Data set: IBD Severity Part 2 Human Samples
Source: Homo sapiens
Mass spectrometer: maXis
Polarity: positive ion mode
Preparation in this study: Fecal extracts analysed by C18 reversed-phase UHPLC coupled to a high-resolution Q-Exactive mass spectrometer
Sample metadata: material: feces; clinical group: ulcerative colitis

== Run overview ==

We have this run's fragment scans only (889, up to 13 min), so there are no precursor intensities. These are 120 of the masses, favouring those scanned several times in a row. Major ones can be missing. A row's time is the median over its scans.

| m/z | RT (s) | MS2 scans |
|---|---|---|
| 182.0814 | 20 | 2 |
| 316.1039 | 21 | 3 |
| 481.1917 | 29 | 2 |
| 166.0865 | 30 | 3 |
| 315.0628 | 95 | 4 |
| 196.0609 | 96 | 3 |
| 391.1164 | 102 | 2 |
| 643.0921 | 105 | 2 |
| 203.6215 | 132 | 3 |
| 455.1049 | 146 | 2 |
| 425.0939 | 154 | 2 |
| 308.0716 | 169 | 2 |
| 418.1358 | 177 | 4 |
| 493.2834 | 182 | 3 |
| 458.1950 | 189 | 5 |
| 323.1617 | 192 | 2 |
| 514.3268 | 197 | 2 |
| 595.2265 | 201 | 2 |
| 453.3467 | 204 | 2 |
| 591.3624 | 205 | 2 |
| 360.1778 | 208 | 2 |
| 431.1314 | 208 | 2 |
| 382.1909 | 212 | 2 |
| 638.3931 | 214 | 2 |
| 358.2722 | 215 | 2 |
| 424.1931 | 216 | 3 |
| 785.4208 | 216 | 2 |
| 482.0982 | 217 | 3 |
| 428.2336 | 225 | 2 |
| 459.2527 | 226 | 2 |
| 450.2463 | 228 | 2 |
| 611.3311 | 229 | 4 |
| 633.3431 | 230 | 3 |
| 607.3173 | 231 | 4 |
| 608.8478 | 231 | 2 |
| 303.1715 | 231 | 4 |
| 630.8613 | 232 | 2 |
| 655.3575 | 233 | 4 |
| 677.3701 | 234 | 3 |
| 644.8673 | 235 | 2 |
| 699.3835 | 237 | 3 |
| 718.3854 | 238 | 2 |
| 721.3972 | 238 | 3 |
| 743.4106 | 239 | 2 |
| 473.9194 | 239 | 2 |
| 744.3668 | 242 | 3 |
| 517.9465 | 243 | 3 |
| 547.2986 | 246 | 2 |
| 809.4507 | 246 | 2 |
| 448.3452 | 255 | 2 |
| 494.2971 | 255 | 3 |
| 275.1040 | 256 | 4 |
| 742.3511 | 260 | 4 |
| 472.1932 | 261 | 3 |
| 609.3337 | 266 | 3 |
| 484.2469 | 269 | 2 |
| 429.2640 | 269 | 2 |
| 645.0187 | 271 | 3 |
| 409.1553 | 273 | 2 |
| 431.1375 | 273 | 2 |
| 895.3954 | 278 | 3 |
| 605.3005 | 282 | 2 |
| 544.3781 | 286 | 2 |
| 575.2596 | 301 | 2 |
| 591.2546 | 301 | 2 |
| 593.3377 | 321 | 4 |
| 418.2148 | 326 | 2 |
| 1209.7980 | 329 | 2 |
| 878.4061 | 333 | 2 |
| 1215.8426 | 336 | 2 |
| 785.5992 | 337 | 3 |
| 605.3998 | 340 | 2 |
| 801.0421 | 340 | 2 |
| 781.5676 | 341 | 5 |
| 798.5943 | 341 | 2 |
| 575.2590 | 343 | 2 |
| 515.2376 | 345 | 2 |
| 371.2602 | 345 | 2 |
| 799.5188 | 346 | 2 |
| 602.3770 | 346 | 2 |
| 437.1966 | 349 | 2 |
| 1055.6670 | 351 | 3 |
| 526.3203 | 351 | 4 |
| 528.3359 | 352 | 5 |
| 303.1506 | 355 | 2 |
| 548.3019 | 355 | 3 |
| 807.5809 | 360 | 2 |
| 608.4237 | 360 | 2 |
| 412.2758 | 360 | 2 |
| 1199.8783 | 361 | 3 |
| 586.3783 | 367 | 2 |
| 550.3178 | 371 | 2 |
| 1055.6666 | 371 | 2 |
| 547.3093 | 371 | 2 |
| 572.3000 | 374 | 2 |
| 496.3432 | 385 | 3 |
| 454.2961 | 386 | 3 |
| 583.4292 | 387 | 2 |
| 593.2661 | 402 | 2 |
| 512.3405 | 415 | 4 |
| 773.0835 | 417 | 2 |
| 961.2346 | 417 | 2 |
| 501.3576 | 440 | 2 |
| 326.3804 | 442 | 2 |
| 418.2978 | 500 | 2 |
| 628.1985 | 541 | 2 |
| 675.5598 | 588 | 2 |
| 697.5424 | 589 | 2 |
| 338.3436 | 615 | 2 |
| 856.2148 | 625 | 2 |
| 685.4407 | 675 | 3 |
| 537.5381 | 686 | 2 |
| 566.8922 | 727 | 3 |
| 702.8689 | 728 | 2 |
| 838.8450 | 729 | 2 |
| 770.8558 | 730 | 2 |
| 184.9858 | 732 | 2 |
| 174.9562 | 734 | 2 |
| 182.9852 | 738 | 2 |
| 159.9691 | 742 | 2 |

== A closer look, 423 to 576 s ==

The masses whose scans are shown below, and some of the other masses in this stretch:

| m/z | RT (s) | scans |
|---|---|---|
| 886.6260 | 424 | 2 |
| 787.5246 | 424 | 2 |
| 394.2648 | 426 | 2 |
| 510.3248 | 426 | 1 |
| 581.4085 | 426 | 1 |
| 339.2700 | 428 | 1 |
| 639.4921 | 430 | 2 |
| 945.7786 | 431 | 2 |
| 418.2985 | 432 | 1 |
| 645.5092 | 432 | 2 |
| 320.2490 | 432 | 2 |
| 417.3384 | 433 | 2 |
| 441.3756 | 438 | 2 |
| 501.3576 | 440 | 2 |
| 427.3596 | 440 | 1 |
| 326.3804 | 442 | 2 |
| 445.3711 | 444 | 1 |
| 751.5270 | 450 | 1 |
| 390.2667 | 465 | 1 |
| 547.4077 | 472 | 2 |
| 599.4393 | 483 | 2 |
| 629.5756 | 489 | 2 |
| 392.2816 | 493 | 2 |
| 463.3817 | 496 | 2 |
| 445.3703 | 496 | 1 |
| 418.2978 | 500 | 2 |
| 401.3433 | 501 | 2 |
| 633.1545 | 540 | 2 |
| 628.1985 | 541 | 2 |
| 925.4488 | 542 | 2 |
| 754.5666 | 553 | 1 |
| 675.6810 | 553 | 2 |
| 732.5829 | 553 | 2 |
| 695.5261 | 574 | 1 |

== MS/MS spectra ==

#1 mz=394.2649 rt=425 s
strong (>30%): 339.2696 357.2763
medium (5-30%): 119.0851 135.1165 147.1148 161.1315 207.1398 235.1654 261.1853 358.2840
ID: Precursor loses HCl to 358.2840. Low-mass fragments fit 161.1315 C12H17+, 135.1165 C10H15+, 119.0851 C9H11+. Formula: undetermined. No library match.

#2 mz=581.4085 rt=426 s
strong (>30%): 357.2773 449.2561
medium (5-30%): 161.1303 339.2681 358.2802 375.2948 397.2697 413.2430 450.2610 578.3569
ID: Formula: undetermined. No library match.

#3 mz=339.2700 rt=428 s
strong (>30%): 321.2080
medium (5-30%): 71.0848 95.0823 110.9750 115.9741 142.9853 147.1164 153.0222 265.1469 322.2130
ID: Low-mass fragments fit 147.1164 C11H15+, 71.0848 C5H11+. Formula: undetermined. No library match.

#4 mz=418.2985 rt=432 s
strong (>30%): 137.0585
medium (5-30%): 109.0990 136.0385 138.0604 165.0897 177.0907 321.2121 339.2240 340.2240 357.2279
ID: Ion C25H40NO4+, likely [M+H]+ of C25H39NO4; structure open. This scan alone may not settle the call.
Fragment ions: m/z 136.0385 C7H6NO2+; m/z 137.0585 C8H9O2+; m/z 165.0897 C10H13O2+; m/z 177.0907 C11H13O2+; m/z 340.2240 C22H30NO2+; m/z 357.2279 C22H31NO3+•

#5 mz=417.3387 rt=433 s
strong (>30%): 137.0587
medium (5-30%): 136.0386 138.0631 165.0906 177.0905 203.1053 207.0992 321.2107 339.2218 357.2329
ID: Ion formula probably C27H45O3+.
Fragment ions: m/z 137.0587 C8H9O2+; m/z 165.0906 C10H13O2+; m/z 177.0905 C11H13O2+; m/z 203.1053 C13H15O2+; m/z 207.0992 C12H15O3+

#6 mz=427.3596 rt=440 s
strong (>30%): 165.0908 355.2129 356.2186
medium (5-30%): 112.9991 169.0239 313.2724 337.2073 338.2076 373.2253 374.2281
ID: Composition C29H47O2+; not identified further. This ion alone may not settle the call. Much of the strong signal is not assigned to this ion.

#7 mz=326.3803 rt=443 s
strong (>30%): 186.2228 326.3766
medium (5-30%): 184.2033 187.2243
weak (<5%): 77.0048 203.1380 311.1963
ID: Composition C22H48N+; not identified further. This scan alone may not settle the call.

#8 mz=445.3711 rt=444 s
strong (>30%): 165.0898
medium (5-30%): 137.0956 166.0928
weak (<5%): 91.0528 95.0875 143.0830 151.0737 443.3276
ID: Ion C29H49O3+, likely [M+H]+ of C29H48O3; structure open. Class: Prenol lipids.
Fragment ions: m/z 91.0528 C7H7+; m/z 137.0956 C9H13O+; m/z 151.0737 C9H11O2+; m/z 165.0898 C10H13O2+
Structure candidates for C29H48O3 [M+H]+, most likely first: Cc1c(C)c2c(c(C)c1O)CCC(C)(CCCC(C)CCCC(C)CCCC(C)C=O)O2 (in silico): 0.09; Cc1c(C)c2c(c(C)c1O)CCC(C)(CCCC(C)CCCC(C)CCCC1(C)CO1)O2 (in silico): 0.04; Cc1c(C)c2c(c(C)c1O)CC(=O)C(C)(CCCC(C)CCCC(C)CCCC(C)C)O2: 0.03; something else: 0.84

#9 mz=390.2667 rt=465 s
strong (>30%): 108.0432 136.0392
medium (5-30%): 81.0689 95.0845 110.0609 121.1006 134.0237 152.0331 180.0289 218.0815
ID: Ion C23H36NO4+, likely [M+H]+ of C23H35NO4; structure open. Class: Benzene and substituted derivatives.
Fragment ions: m/z 81.0689 C6H9+; m/z 95.0845 C7H11+; m/z 108.0432 C6H6NO+; m/z 121.1006 C9H13+; m/z 134.0237 C7H4NO2+; m/z 136.0392 C7H6NO2+; m/z 152.0331 C7H6NO3+; m/z 180.0289 C8H6NO4+

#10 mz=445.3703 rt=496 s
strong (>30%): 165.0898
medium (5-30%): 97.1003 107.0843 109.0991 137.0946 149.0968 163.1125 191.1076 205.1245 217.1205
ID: Ion formula probably C29H49O3+. This ion alone may not settle the call.
Fragment ions: m/z 97.1003 C7H13+; m/z 107.0843 C8H11+; m/z 137.0946 C9H13O+; m/z 165.0898 C10H13O2+; m/z 217.1205 C14H17O2+

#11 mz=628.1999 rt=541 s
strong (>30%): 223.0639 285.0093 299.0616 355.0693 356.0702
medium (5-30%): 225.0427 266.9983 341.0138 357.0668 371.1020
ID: Reads as siloxane background ion.

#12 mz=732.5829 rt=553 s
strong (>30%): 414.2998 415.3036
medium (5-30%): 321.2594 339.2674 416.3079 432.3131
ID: Ion C44H78NO7+, likely [M+H]+ of C44H77NO7; structure open.
Fragment ions: m/z 321.2594 C17H37O5+; m/z 339.2674 C24H35O+; m/z 414.2998 C26H40NO3+
Structure candidates for C44H77NO7 [M+H]+, most likely first: CCCCCCC(O)CCCCCCCCCCC(=O)OC1CCC2(C)C(CCC3C2CC(O)C2(C)C(C(C)CCC(=O)NCC(=O)O)CCC32)C1 (in silico): 0.16; something else: 0.84

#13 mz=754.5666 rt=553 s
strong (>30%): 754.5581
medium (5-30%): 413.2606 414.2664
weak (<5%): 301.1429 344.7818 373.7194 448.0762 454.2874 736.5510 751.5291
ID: Comes out with scan 12, and together they fit one molecule, C44H77NO7, as [M+H]+ there and [M+Na]+ here. So this ion is probably C44H77NNaO7+.

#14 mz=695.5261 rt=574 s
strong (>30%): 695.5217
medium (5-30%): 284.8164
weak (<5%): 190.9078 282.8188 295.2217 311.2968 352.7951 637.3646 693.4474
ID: Ion formula probably C42H72NaO6+. This scan alone may not settle the call.

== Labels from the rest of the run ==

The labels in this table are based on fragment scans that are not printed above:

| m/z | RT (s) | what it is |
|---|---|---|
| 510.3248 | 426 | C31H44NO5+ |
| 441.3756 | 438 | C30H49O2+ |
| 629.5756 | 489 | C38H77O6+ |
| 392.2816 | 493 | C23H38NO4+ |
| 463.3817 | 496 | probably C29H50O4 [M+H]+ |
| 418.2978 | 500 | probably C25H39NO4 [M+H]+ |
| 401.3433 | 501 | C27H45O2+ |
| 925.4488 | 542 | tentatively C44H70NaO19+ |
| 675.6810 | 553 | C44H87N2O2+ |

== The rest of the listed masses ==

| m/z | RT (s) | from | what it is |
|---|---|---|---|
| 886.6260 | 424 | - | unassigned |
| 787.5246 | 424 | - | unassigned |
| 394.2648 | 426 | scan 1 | unassigned |
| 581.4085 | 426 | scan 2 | unassigned |
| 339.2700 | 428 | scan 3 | unassigned |
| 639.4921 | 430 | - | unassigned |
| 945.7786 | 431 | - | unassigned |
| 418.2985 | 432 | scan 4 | probably C25H39NO4 [M+H]+ |
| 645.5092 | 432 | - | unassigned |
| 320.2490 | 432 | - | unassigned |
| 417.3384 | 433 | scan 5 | tentatively C27H45O3+ |
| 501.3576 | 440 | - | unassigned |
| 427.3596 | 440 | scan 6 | probably C29H47O2+ (the spectrum may be mixed) |
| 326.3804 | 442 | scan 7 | probably C22H48N+ |
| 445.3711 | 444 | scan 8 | probably C29H48O3 [M+H]+ |
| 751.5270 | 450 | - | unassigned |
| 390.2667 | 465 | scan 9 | probably C23H35NO4 [M+H]+ |
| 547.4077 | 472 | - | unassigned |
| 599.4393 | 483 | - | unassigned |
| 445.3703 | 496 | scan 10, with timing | probably [M+H-H2O]+ of the molecule that gives 463.3817 (C29H50O4) |
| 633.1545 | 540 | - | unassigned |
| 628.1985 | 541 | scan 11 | probably a siloxane background ion |
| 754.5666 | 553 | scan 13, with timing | probably [M+Na]+ of the molecule that gives 732.5829 (C44H77NO7) |
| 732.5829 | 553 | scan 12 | probably C44H77NO7 [M+H]+ |
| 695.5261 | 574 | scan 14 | tentatively C42H72NaO6+ |

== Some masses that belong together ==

- At 496 s, 2 masses probably come from one molecule, C29H50O4: 463.3817 [M+H]+ and 445.3703 [M+H-H2O]+.
- At 553 s, 2 masses probably come from one molecule, C44H77NO7: 732.5829 [M+H]+ and 754.5666 [M+Na]+.